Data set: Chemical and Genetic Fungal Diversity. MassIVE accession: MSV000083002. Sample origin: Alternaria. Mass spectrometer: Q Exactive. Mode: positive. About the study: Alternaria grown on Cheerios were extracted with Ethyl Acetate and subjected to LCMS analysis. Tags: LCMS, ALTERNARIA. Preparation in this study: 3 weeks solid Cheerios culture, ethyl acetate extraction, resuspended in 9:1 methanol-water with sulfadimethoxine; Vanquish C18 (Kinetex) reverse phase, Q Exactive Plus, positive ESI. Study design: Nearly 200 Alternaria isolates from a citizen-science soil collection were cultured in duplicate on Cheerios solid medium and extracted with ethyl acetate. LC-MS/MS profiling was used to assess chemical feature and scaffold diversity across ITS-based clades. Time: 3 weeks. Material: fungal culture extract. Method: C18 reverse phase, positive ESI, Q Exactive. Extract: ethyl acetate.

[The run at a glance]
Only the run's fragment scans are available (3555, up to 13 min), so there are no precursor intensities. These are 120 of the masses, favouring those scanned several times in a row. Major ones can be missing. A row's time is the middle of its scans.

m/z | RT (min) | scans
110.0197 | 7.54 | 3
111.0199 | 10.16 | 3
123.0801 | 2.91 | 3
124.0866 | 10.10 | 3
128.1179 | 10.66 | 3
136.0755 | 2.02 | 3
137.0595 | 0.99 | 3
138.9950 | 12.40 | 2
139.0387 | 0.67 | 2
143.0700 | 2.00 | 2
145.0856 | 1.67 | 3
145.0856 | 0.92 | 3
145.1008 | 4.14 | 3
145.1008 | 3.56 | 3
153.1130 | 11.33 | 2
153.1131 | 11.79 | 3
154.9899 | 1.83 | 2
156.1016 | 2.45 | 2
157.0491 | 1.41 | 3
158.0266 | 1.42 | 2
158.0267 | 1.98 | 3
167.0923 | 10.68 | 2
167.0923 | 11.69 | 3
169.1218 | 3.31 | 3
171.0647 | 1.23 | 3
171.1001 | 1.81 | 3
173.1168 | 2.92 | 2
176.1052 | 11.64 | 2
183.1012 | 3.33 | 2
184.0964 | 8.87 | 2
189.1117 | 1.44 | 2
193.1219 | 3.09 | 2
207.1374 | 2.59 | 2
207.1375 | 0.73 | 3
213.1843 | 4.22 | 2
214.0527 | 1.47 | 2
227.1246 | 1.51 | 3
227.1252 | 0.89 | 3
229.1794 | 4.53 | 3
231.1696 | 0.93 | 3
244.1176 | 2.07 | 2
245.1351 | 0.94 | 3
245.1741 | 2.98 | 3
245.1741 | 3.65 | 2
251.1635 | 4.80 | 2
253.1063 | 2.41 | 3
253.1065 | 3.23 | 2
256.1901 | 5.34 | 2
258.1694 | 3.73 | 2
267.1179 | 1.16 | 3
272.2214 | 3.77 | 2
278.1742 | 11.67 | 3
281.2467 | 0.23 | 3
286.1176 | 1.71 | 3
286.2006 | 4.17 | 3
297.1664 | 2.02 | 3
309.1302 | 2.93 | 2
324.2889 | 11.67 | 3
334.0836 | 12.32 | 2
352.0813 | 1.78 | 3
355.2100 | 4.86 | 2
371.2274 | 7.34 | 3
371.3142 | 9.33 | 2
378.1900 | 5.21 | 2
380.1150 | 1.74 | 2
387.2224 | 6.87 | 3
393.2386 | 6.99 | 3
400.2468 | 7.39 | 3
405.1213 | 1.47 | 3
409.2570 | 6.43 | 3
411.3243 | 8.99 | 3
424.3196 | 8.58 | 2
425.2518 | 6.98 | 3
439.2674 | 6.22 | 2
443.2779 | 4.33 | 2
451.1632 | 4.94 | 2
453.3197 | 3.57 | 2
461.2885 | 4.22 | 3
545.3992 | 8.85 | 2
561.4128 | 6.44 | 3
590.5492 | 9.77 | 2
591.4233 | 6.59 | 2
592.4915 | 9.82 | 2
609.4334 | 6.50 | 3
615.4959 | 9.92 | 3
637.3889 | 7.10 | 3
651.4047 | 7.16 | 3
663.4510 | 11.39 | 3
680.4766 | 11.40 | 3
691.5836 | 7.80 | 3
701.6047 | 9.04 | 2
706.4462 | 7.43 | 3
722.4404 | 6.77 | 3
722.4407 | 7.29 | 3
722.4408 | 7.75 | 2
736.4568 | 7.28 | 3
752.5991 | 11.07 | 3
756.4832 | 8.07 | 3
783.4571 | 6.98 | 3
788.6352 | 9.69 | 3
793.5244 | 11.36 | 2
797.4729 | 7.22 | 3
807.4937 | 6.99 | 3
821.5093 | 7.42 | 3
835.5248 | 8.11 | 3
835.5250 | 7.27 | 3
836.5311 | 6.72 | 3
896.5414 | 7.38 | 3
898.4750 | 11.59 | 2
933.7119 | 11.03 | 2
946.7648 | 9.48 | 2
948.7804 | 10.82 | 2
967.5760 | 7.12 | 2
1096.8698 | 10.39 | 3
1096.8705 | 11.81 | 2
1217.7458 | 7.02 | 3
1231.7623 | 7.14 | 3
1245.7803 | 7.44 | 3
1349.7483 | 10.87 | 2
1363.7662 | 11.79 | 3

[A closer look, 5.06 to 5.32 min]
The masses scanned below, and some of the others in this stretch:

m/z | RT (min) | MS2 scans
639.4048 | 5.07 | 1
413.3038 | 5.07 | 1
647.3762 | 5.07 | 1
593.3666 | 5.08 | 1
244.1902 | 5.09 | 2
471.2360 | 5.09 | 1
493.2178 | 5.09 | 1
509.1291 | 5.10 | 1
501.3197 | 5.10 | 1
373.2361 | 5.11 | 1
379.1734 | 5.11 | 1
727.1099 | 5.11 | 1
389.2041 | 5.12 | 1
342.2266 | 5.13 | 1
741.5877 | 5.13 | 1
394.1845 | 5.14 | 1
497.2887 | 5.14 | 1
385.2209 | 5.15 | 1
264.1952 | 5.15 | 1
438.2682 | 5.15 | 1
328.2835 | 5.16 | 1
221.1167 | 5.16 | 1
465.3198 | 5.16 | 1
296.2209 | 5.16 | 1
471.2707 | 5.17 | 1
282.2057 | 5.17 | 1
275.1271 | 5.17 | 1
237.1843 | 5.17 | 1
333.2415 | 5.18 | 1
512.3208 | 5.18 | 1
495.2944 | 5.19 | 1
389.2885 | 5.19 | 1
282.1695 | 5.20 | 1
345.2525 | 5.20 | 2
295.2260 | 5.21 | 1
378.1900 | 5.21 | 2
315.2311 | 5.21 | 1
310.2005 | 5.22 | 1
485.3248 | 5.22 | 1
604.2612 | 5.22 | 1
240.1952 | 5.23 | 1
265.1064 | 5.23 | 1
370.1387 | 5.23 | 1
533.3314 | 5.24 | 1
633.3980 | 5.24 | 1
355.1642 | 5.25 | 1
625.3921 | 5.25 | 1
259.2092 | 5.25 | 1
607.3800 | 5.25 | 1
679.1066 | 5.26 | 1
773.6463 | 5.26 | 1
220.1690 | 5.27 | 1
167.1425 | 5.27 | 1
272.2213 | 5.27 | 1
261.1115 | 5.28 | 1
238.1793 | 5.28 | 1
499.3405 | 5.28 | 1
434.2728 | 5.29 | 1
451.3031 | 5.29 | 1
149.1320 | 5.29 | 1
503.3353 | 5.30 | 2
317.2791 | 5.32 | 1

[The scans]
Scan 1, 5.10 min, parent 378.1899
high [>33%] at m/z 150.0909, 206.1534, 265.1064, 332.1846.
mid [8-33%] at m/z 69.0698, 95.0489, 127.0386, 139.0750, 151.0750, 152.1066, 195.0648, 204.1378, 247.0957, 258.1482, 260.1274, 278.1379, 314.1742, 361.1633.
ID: Ion C20H28NO6+, likely [M+H]+ of C20H27NO6; structure open. (p = 0.80).
Annotated peaks:
m/z 69.0698 C5H9+
m/z 95.0489 C6H7O+
m/z 127.0386 C6H7O3+
m/z 139.0750 C8H11O2+
m/z 150.0909 C9H12NO+
m/z 151.0750 C9H11O2+
m/z 152.1066 C9H14NO+
m/z 195.0648 C10H11O4+
m/z 204.1378 C13H18NO+
m/z 206.1534 C13H20NO+
m/z 247.0957 C14H15O4+
m/z 258.1482 C16H20NO2+
m/z 260.1274 C15H18NO3+
m/z 265.1064 C14H17O5+
m/z 278.1379 C15H20NO4+
m/z 314.1742 C19H24NO3+
m/z 332.1846 C19H26NO4+
m/z 361.1633 C20H25O6+

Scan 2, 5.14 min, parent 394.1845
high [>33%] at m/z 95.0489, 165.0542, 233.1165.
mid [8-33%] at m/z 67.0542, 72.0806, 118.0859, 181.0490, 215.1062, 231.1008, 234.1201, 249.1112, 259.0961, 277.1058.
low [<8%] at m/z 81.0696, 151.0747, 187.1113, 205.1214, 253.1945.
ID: The ion is C20H28NO7+. (p = 0.98). Class: Carboxylic acids and derivatives.
Annotated peaks:
m/z 67.0542 C5H7+
m/z 72.0806 C4H10N+
m/z 81.0696 C6H9+
m/z 95.0489 C6H7O+
m/z 118.0859 C5H12NO2+
m/z 151.0747 C9H11O2+
m/z 165.0542 C9H9O3+
m/z 181.0490 C9H9O4+
m/z 187.1113 C13H15O+
m/z 205.1214 C13H17O2+
m/z 215.1062 C14H15O2+
m/z 231.1008 C14H15O3+
m/z 233.1165 C14H17O3+
m/z 249.1112 C14H17O4+
m/z 253.1945 C19H25+
m/z 259.0961 C15H15O4+
m/z 277.1058 C15H17O5+

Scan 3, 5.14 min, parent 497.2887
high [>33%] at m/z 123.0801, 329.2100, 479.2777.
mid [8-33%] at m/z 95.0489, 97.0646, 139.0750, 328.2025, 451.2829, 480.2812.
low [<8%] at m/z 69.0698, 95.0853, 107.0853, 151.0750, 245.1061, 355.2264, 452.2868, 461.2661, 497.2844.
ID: The ion is C30H41O6+. (p = 1.00).
Annotated peaks:
m/z 69.0698 C5H9+
m/z 95.0489 C6H7O+
m/z 95.0853 C7H11+
m/z 97.0646 C6H9O+
m/z 107.0853 C8H11+
m/z 123.0801 C8H11O+
m/z 139.0750 C8H11O2+
m/z 151.0750 C9H11O2+
m/z 328.2025 C21H28O3+•
m/z 329.2100 C21H29O3+
m/z 355.2264 C23H31O3+
m/z 451.2829 C29H39O4+
m/z 461.2661 C30H37O4+
m/z 479.2777 C30H39O5+
m/z 497.2844 precursor

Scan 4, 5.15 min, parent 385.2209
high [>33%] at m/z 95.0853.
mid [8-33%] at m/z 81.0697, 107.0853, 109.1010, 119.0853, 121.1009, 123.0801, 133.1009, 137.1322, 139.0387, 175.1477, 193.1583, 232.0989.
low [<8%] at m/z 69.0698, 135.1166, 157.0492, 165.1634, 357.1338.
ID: The ion is C20H33O7+. (p = 1.00).
Annotated peaks:
m/z 69.0698 C5H9+
m/z 81.0697 C6H9+
m/z 95.0853 C7H11+
m/z 107.0853 C8H11+
m/z 109.1010 C8H13+
m/z 119.0853 C9H11+
m/z 123.0801 C8H11O+
m/z 133.1009 C10H13+
m/z 135.1166 C10H15+
m/z 137.1322 C10H17+
m/z 139.0387 C7H7O3+
m/z 157.0492 C7H9O4+
m/z 165.1634 C12H21+
m/z 175.1477 C13H19+
m/z 193.1583 C13H21O+

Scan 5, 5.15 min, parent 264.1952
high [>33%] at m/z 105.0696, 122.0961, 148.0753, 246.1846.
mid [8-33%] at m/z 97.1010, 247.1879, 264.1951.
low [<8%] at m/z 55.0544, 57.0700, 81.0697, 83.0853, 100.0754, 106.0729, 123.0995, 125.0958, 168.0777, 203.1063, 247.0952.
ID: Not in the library, but it fragments like 3-hydroxynonanoyl phenethylamine (CCCCCCC(O)CC(=O)NCCc1ccccc1) offset by -14.0157 = -CH2. 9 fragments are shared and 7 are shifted. Ion C16H26NO2+, neutral C16H25NO2. Probably one CH2 fewer (demethylated form or lower homolog); the site is not known.
Annotated peaks:
m/z 55.0544 C4H7+
m/z 57.0700 C4H9+
m/z 81.0697 C6H9+
m/z 83.0853 C6H11+
m/z 97.1010 C7H13+
m/z 105.0696 C8H9+
m/z 122.0961 C8H12N+
m/z 125.0958 C8H13O+
m/z 148.0753 C9H10NO+
m/z 246.1846 C16H24NO+
m/z 264.1951 precursor

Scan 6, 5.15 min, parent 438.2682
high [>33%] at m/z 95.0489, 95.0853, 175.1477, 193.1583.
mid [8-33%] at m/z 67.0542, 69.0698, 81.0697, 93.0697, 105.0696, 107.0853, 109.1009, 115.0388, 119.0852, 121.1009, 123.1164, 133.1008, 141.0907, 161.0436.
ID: Formula candidates: C20H40NO9+, score 0.86. Top candidate: [M+NH4]+ of C20H36O9. If C20H40NO9+: assigned ions: 193.1583 C13H21O+, 175.1477 C13H19+, 161.0436 C6H9O5+, 141.0907 C8H13O2+, 133.1008 C10H13+, 123.1164 C9H15+, 119.0852 C9H11+, 115.0388 C5H7O3+, 109.1009 C8H13+, 107.0853 C8H11+, 105.0696 C8H9+, 95.0853 C7H11+, 95.0489 C6H7O+, 93.0697 C7H9+, 81.0697 C6H9+, 69.0698 C5H9+, 67.0542 C5H7+.

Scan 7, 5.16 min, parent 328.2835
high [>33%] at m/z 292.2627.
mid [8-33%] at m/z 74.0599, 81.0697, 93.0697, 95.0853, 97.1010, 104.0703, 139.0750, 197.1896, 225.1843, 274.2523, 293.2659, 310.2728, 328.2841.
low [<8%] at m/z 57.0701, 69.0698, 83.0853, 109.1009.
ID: Ion C19H38NO3+, likely [M+H]+ of C19H37NO3; structure open. (p = 0.96).
Annotated peaks:
m/z 57.0701 C4H9+
m/z 69.0698 C5H9+
m/z 74.0599 C3H8NO+
m/z 81.0697 C6H9+
m/z 83.0853 C6H11+
m/z 93.0697 C7H9+
m/z 95.0853 C7H11+
m/z 97.1010 C7H13+
m/z 104.0703 C4H10NO2+
m/z 109.1009 C8H13+
m/z 139.0750 C8H11O2+
m/z 197.1896 C13H25O+
m/z 225.1843 C14H25O2+
m/z 274.2523 C19H32N+
m/z 292.2627 C19H34NO+
m/z 310.2728 C19H36NO2+
m/z 328.2841 precursor

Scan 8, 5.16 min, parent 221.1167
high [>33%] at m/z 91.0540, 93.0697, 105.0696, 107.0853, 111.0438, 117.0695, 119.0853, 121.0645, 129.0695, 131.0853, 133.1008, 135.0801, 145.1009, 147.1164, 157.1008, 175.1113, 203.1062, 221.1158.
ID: Level 3: related to the [M+H]+ ion of Rupestonic acid, C=C(C(=O)O)C1CCC(C)C2CC(=O)C(C)=C2C1, with -C2H4 (-28.0313 Da). 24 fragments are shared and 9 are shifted. Formula C13H16O3, [M+H]+. The scaffold is a hypothesis.
Annotated peaks:
m/z 91.0540 C7H7+
m/z 93.0697 C7H9+
m/z 105.0696 C8H9+
m/z 107.0853 C8H11+
m/z 117.0695 C9H9+
m/z 119.0853 C9H11+
m/z 121.0645 C8H9O+
m/z 129.0695 C10H9+
m/z 131.0853 C10H11+
m/z 133.1008 C10H13+
m/z 135.0801 C9H11O+
m/z 145.1009 C11H13+
m/z 147.1164 C11H15+
m/z 157.1008 C12H13+
m/z 175.1113 C12H15O+
m/z 203.1062 C13H15O2+
m/z 221.1158 precursor

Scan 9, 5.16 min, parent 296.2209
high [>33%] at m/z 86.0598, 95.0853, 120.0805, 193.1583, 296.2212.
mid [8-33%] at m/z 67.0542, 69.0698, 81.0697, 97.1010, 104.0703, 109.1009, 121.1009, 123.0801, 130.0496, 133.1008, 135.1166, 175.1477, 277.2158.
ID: The ion is C17H30NO3+. (p = 1.00).
Annotated peaks:
m/z 67.0542 C5H7+
m/z 69.0698 C5H9+
m/z 81.0697 C6H9+
m/z 86.0598 C4H8NO+
m/z 95.0853 C7H11+
m/z 97.1010 C7H13+
m/z 104.0703 C4H10NO2+
m/z 109.1009 C8H13+
m/z 120.0805 C8H10N+
m/z 123.0801 C8H11O+
m/z 130.0496 C5H8NO3+
m/z 133.1008 C10H13+
m/z 135.1166 C10H15+
m/z 175.1477 C13H19+
m/z 193.1583 C13H21O+
m/z 296.2212 precursor

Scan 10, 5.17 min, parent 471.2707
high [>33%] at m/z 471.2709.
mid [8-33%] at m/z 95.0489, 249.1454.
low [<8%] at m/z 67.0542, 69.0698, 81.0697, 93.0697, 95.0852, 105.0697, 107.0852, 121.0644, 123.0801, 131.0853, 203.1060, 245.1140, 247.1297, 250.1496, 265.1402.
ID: Ion C26H40NaO6+, likely [M+Na]+ of C26H40O6; structure open. (p = 0.99).
Annotated peaks:
m/z 67.0542 C5H7+
m/z 69.0698 C5H9+
m/z 81.0697 C6H9+
m/z 93.0697 C7H9+
m/z 95.0489 C6H7O+
m/z 95.0852 C7H11+
m/z 105.0697 C8H9+
m/z 107.0852 C8H11+
m/z 121.0644 C8H9O+
m/z 123.0801 C8H11O+
m/z 131.0853 C10H11+
m/z 203.1060 C13H15O2+
m/z 245.1140 C13H18NaO3+
m/z 247.1297 C13H20NaO3+
m/z 249.1454 C13H22NaO3+
m/z 265.1402 C13H22NaO4+
m/z 471.2709 precursor

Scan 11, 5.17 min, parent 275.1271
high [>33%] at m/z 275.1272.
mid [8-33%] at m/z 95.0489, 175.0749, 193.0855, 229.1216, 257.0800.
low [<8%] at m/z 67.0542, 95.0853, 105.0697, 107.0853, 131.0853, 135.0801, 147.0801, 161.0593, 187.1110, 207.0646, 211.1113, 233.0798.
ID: The ion is C16H19O4+. (p = 0.99).
Annotated peaks:
m/z 67.0542 C5H7+
m/z 95.0489 C6H7O+
m/z 95.0853 C7H11+
m/z 105.0697 C8H9+
m/z 107.0853 C8H11+
m/z 131.0853 C10H11+
m/z 135.0801 C9H11O+
m/z 147.0801 C10H11O+
m/z 161.0593 C10H9O2+
m/z 175.0749 C11H11O2+
m/z 187.1110 C13H15O+
m/z 193.0855 C11H13O3+
m/z 207.0646 C11H11O4+
m/z 211.1113 C15H15O+
m/z 229.1216 C15H17O2+
m/z 233.0798 C13H13O4+
m/z 275.1272 precursor

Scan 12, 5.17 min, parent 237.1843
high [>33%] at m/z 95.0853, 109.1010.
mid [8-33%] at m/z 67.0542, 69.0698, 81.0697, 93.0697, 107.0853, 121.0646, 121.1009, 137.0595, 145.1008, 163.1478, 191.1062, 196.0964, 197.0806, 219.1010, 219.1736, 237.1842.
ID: The ion is C15H25O2+. (p = 1.00).
Annotated peaks:
m/z 67.0542 C5H7+
m/z 69.0698 C5H9+
m/z 81.0697 C6H9+
m/z 93.0697 C7H9+
m/z 95.0853 C7H11+
m/z 107.0853 C8H11+
m/z 109.1010 C8H13+
m/z 121.0646 C8H9O+
m/z 137.0595 C8H9O2+
m/z 163.1478 C12H19+
m/z 219.1736 C15H23O+
m/z 237.1842 precursor

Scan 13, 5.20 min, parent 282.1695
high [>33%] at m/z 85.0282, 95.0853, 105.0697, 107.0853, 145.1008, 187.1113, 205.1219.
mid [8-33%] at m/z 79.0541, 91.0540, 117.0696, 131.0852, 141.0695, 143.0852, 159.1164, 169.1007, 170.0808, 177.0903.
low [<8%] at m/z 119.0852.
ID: Ion C15H24NO4+, likely [M+NH4]+ of C15H20O4; structure open. (p = 0.99).
Annotated peaks:
m/z 79.0541 C6H7+
m/z 85.0282 C4H5O2+
m/z 91.0540 C7H7+
m/z 95.0853 C7H11+
m/z 105.0697 C8H9+
m/z 107.0853 C8H11+
m/z 117.0696 C9H9+
m/z 119.0852 C9H11+
m/z 131.0852 C10H11+
m/z 141.0695 C11H9+
m/z 143.0852 C11H11+
m/z 145.1008 C11H13+
m/z 159.1164 C12H15+
m/z 169.1007 C13H13+
m/z 170.0808 C8H12NO3+
m/z 177.0903 C11H13O2+
m/z 187.1113 C13H15O+
m/z 205.1219 C13H17O2+

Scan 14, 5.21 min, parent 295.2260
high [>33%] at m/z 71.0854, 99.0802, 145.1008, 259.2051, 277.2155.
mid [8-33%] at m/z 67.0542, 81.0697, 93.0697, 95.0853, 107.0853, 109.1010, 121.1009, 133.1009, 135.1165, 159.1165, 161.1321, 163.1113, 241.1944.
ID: The ion is C18H31O3+. (p = 1.00).
Annotated peaks:
m/z 67.0542 C5H7+
m/z 71.0854 C5H11+
m/z 81.0697 C6H9+
m/z 93.0697 C7H9+
m/z 95.0853 C7H11+
m/z 99.0802 C6H11O+
m/z 107.0853 C8H11+
m/z 109.1010 C8H13+
m/z 133.1009 C10H13+
m/z 135.1165 C10H15+
m/z 145.1008 C11H13+
m/z 159.1165 C12H15+
m/z 161.1321 C12H17+
m/z 163.1113 C11H15O+
m/z 241.1944 C18H25+
m/z 259.2051 C18H27O+
m/z 277.2155 C18H29O2+

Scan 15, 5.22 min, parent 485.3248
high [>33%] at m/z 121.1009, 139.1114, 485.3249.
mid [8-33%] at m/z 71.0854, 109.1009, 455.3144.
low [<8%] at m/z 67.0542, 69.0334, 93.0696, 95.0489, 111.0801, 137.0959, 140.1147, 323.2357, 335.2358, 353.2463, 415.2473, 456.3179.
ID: The ion is C30H45O5+. (p = 0.99).
Annotated peaks:
m/z 69.0334 C4H5O+
m/z 71.0854 C5H11+
m/z 93.0696 C7H9+
m/z 95.0489 C6H7O+
m/z 109.1009 C8H13+
m/z 139.1114 C9H15O+
m/z 323.2357 C23H31O+
m/z 455.3144 C29H43O4+
m/z 485.3249 precursor

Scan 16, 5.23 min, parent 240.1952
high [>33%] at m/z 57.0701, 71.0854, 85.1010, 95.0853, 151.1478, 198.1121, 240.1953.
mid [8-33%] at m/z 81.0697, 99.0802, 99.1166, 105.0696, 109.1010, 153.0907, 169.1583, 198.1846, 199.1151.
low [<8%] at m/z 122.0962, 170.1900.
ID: The ion is C14H26NO2+. (p = 0.97).
Annotated peaks:
m/z 57.0701 C4H9+
m/z 71.0854 C5H11+
m/z 81.0697 C6H9+
m/z 85.1010 C6H13+
m/z 95.0853 C7H11+
m/z 99.0802 C6H11O+
m/z 99.1166 C7H15+
m/z 105.0696 C8H9+
m/z 109.1010 C8H13+
m/z 122.0962 C8H12N+
m/z 151.1478 C11H19+
m/z 153.0907 C9H13O2+
m/z 169.1583 C11H21O+
m/z 170.1900 C11H24N+
m/z 198.1846 C12H24NO+
m/z 240.1953 precursor

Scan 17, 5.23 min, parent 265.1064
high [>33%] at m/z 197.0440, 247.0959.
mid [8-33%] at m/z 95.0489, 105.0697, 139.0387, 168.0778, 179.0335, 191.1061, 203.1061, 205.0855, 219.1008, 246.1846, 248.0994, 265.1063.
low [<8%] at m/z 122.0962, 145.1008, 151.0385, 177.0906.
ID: The ion is C14H17O5+. (p = 1.00).
Annotated peaks:
m/z 95.0489 C6H7O+
m/z 105.0697 C8H9+
m/z 139.0387 C7H7O3+
m/z 145.1008 C11H13+
m/z 151.0385 C8H7O3+
m/z 168.0778 C9H12O3+•
m/z 177.0906 C11H13O2+
m/z 179.0335 C9H7O4+
m/z 191.1061 C12H15O2+
m/z 197.0440 C9H9O5+
m/z 203.1061 C13H15O2+
m/z 205.0855 C12H13O3+
m/z 219.1008 C13H15O3+
m/z 247.0959 C14H15O4+
m/z 265.1063 precursor

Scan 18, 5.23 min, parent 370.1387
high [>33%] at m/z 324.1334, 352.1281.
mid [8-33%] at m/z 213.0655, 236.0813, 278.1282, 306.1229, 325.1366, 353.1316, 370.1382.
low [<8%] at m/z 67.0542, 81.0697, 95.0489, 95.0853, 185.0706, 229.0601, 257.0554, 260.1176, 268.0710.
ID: Ion C19H20N3O5+, likely [M+H]+ of C19H19N3O5; structure open. (p = 1.00).
Annotated peaks:
m/z 185.0706 C11H9N2O+
m/z 213.0655 C12H9N2O2+
m/z 229.0601 C12H9N2O3+
m/z 236.0813 C14H10N3O+
m/z 278.1282 C17H16N3O+
m/z 306.1229 C18H16N3O2+
m/z 324.1334 C18H18N3O3+
m/z 352.1281 C19H18N3O4+
m/z 370.1382 precursor

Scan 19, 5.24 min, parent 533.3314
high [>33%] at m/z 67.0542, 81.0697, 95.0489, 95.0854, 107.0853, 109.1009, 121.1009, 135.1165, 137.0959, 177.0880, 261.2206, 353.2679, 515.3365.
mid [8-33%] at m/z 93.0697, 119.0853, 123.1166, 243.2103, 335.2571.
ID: Ion C27H49O10+, likely [M+H]+ of C27H48O10; structure open. (p = 0.93). Class: Fatty Acyls.
Annotated peaks:
m/z 67.0542 C5H7+
m/z 81.0697 C6H9+
m/z 93.0697 C7H9+
m/z 95.0489 C6H7O+
m/z 95.0854 C7H11+
m/z 107.0853 C8H11+
m/z 109.1009 C8H13+
m/z 119.0853 C9H11+
m/z 123.1166 C9H15+
m/z 135.1165 C10H15+
m/z 137.0959 C9H13O+
m/z 243.2103 C18H27+
m/z 261.2206 C18H29O+
m/z 335.2571 C21H35O3+
m/z 353.2679 C21H37O4+

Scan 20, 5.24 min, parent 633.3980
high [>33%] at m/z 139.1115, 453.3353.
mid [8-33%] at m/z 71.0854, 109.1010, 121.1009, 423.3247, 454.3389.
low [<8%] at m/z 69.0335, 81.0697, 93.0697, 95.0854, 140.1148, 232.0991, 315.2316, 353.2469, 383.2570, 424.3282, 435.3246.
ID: Ion formula probably C36H57O9+. (p = 0.90).
Annotated peaks:
m/z 71.0854 C5H11+
m/z 109.1010 C8H13+
m/z 139.1115 C9H15O+
m/z 383.2570 C25H35O3+
m/z 423.3247 C29H43O2+
m/z 435.3246 C30H43O2+
m/z 453.3353 C30H45O3+

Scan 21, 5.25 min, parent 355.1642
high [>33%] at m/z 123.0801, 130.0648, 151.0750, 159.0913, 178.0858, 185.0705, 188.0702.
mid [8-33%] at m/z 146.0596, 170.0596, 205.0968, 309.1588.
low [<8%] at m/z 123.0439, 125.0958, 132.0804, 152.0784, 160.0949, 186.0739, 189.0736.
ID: The ion is C20H23N2O4+. (p = 1.00). Class: Carboxylic acids and derivatives.
Annotated peaks:
m/z 123.0439 C7H7O2+
m/z 123.0801 C8H11O+
m/z 125.0958 C8H13O+
m/z 130.0648 C9H8N+
m/z 132.0804 C9H10N+
m/z 146.0596 C9H8NO+
m/z 151.0750 C9H11O2+
m/z 159.0913 C10H11N2+
m/z 170.0596 C11H8NO+
m/z 178.0858 C10H12NO2+
m/z 185.0705 C11H9N2O+
m/z 188.0702 C11H10NO2+
m/z 205.0968 C11H13N2O2+
m/z 309.1588 C19H21N2O2+

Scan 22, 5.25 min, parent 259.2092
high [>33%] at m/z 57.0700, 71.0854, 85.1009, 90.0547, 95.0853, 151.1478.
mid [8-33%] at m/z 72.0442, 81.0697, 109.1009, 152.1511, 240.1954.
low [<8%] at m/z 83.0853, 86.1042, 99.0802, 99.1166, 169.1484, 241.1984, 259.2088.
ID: By mass alone: 99.1166 C7H15+, 99.0802 C6H11O+, 85.1009 C6H13+, 83.0853 C6H11+, 71.0854 C5H11+, 57.0700 C4H9+.

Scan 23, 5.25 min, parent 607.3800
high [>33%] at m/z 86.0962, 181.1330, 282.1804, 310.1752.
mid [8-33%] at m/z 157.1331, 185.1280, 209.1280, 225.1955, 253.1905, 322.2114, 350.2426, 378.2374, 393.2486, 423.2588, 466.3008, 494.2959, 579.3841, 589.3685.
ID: [M+H]+ of C30H50N6O7; a weak lead is fusahexin, CC(C)CC1NC(=O)C(C)NC(=O)C(CC(C)C)NC(=O)C(CC(C)C)NC(=O)C2CCC3OC(C)C(NC1=O)C(=O)N32 or something close to it. (p = 0.52). Class: Carboxylic acids and derivatives.
Annotated peaks:
m/z 86.0962 C5H12N+
m/z 157.1331 C8H17N2O+
m/z 181.1330 C10H17N2O+
m/z 185.1280 C9H17N2O2+
m/z 209.1280 C11H17N2O2+
m/z 225.1955 C13H25N2O+
m/z 253.1905 C14H25N2O2+
m/z 282.1804 C14H24N3O3+
m/z 310.1752 C15H24N3O4+
m/z 322.2114 C17H28N3O3+
m/z 350.2426 C19H32N3O3+
m/z 378.2374 C20H32N3O4+
m/z 393.2486 C20H33N4O4+
m/z 423.2588 C21H35N4O5+
m/z 466.3008 C23H40N5O5+
m/z 494.2959 C24H40N5O6+
m/z 579.3841 C29H51N6O6+
m/z 589.3685 C30H49N6O6+
Candidates for C30H50N6O7 [M+H]+, with the chance of each:
fusahexin, CC(C)CC1NC(=O)C(C)NC(=O)C(CC(C)C)NC(=O)C(CC(C)C)NC(=O)C2CCC3OC(C)C(NC1=O)C(=O)N32 0.39
none of these 0.61

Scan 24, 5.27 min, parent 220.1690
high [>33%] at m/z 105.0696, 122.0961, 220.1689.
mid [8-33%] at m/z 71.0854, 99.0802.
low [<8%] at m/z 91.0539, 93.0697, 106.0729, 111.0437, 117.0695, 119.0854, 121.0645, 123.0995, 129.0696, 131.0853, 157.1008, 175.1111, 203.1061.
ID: Ion C14H22NO+, likely [M+H]+ of C14H21NO; structure open. (p = 0.98).
Annotated peaks:
m/z 71.0854 C5H11+
m/z 99.0802 C6H11O+
m/z 105.0696 C8H9+
m/z 122.0961 C8H12N+
m/z 220.1689 precursor
Candidates for C14H21NO [M+H]+, with the chance of each:
Phenylethylamide 219.2, CCCCCC(=O)NCCc1ccccc1 0.13
none of these 0.87

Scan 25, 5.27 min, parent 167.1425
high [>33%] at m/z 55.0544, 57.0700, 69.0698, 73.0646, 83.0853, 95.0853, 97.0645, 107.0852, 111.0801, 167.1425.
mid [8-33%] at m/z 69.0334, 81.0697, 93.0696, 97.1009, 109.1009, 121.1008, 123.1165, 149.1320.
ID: The ion is C11H19O+. (p = 1.00).
Annotated peaks:
m/z 55.0544 C4H7+
m/z 57.0700 C4H9+
m/z 69.0334 C4H5O+
m/z 69.0698 C5H9+
m/z 73.0646 C4H9O+
m/z 81.0697 C6H9+
m/z 83.0853 C6H11+
m/z 93.0696 C7H9+
m/z 95.0853 C7H11+
m/z 97.0645 C6H9O+
m/z 97.1009 C7H13+
m/z 107.0852 C8H11+
m/z 109.1009 C8H13+
m/z 111.0801 C7H11O+
m/z 123.1165 C9H15+
m/z 149.1320 C11H17+
m/z 167.1425 precursor

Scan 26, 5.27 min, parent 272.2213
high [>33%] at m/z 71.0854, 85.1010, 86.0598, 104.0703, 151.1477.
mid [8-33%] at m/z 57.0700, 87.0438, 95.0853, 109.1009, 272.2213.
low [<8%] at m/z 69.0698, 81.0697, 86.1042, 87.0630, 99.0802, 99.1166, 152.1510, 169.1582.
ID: The ion is C15H30NO3+. (p = 1.00). Class: Carboxylic acids and derivatives.
Annotated peaks:
m/z 57.0700 C4H9+
m/z 71.0854 C5H11+
m/z 81.0697 C6H9+
m/z 85.1010 C6H13+
m/z 86.0598 C4H8NO+
m/z 87.0438 C4H7O2+
m/z 95.0853 C7H11+
m/z 99.0802 C6H11O+
m/z 104.0703 C4H10NO2+
m/z 109.1009 C8H13+
m/z 151.1477 C11H19+
m/z 272.2213 precursor

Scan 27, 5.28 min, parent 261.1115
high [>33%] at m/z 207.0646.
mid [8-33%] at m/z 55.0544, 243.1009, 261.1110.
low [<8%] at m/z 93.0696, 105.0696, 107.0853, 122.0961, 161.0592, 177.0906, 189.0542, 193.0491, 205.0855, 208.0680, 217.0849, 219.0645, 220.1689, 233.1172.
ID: The ion is C15H17O4+. (p = 1.00).
Annotated peaks:
m/z 55.0544 C4H7+
m/z 207.0646 C11H11O4+
m/z 219.0645 C12H11O4+
m/z 243.1009 C15H15O3+
m/z 261.1110 precursor

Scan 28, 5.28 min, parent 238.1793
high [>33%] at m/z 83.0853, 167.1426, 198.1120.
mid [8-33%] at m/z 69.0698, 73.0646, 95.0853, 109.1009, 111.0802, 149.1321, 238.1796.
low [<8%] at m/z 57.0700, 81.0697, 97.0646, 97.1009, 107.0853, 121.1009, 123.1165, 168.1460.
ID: The ion is C14H24NO2+. (p = 0.96).
Annotated peaks:
m/z 57.0700 C4H9+
m/z 69.0698 C5H9+
m/z 73.0646 C4H9O+
m/z 81.0697 C6H9+
m/z 83.0853 C6H11+
m/z 95.0853 C7H11+
m/z 97.0646 C6H9O+
m/z 97.1009 C7H13+
m/z 107.0853 C8H11+
m/z 109.1009 C8H13+
m/z 111.0802 C7H11O+
m/z 123.1165 C9H15+
m/z 149.1321 C11H17+
m/z 167.1426 C11H19O+
m/z 238.1796 precursor

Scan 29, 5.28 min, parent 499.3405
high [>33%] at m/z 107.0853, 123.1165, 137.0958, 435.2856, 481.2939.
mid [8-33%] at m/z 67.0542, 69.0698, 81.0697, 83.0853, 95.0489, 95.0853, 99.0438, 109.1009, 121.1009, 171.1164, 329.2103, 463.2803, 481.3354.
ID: The ion is C31H47O5+. (p = 1.00).
Annotated peaks:
m/z 67.0542 C5H7+
m/z 69.0698 C5H9+
m/z 81.0697 C6H9+
m/z 83.0853 C6H11+
m/z 95.0489 C6H7O+
m/z 95.0853 C7H11+
m/z 99.0438 C5H7O2+
m/z 107.0853 C8H11+
m/z 109.1009 C8H13+
m/z 123.1165 C9H15+
m/z 137.0958 C9H13O+
m/z 171.1164 C13H15+
m/z 329.2103 C21H29O3+

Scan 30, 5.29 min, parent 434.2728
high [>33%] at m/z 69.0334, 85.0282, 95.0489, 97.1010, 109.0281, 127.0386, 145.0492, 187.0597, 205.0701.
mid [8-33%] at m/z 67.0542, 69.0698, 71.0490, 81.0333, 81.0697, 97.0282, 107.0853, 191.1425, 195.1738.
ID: Ion C21H40NO8+, likely [M+NH4]+ of C21H36O8; structure open. (p = 0.98).
Annotated peaks:
m/z 67.0542 C5H7+
m/z 69.0334 C4H5O+
m/z 69.0698 C5H9+
m/z 71.0490 C4H7O+
m/z 81.0333 C5H5O+
m/z 81.0697 C6H9+
m/z 85.0282 C4H5O2+
m/z 95.0489 C6H7O+
m/z 97.0282 C5H5O2+
m/z 97.1010 C7H13+
m/z 107.0853 C8H11+
m/z 109.0281 C6H5O2+
m/z 127.0386 C6H7O3+
m/z 145.0492 C6H9O4+
m/z 187.0597 C8H11O5+
m/z 191.1425 C13H19O+
m/z 195.1738 C13H23O+
m/z 205.0701 C8H13O6+

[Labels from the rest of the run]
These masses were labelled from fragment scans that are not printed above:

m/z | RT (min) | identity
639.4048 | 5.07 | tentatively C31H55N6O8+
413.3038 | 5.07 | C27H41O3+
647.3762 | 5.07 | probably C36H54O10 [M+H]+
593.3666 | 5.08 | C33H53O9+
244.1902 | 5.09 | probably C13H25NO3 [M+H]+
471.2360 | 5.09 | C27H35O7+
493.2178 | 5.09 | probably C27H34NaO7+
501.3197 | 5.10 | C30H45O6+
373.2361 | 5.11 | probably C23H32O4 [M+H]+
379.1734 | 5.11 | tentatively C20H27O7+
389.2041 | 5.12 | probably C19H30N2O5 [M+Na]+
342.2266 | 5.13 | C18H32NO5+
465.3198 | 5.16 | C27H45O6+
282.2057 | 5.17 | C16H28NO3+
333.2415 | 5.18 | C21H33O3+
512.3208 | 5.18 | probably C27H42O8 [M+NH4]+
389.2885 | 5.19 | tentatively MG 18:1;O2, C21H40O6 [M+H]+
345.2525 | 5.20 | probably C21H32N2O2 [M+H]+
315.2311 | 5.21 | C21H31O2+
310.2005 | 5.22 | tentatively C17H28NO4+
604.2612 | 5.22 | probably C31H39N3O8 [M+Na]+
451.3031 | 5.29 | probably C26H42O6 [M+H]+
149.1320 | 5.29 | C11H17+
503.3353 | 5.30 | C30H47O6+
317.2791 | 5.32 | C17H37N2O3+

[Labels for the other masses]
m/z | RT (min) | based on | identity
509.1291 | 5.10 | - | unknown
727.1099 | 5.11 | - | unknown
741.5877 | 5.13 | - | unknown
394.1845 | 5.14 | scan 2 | C20H28NO7+
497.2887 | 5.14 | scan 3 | C30H41O6+
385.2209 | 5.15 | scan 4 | C20H33O7+
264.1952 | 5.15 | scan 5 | C16H26NO2+
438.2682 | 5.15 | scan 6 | unknown
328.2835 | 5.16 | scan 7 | probably C19H37NO3 [M+H]+
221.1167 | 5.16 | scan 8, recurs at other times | probably C13H16O3 [M+H]+ (perhaps background, or a peak's tail)
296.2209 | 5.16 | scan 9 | C17H30NO3+
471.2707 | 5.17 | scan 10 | probably C26H40O6 [M+Na]+
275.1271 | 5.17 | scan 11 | C16H19O4+
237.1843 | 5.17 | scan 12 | C15H25O2+
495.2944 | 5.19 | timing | probably [M+H]+ of the molecule that gives 512.3208 (C27H42O8)
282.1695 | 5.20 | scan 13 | probably C15H20O4 [M+NH4]+
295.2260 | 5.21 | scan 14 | C18H31O3+
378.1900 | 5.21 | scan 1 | probably C20H27NO6 [M+H]+
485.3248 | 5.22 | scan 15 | C30H45O5+
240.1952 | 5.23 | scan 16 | C14H26NO2+
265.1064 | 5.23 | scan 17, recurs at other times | C14H17O5+ (perhaps background, or a peak's tail)
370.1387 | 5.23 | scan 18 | probably C19H19N3O5 [M+H]+
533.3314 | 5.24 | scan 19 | probably C27H48O10 [M+H]+
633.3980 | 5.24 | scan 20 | tentatively C36H57O9+
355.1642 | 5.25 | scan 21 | C20H23N2O4+
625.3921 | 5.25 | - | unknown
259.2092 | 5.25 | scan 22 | unknown
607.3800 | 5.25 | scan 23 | tentatively fusahexin or an isomer, C30H50N6O7 [M+H]+
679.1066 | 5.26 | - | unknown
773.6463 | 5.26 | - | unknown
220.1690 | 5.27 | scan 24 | probably C14H21NO [M+H]+
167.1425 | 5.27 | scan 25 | C11H19O+
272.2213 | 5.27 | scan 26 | C15H30NO3+
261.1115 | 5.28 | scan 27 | C15H17O4+
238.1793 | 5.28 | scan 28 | C14H24NO2+
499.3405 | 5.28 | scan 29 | C31H47O5+
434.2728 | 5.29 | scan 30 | probably C21H36O8 [M+NH4]+

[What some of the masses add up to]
- At 5.18 min, 2 masses probably come from one molecule, C27H42O8: 512.3208 [M+NH4]+ and 495.2944 [M+H]+.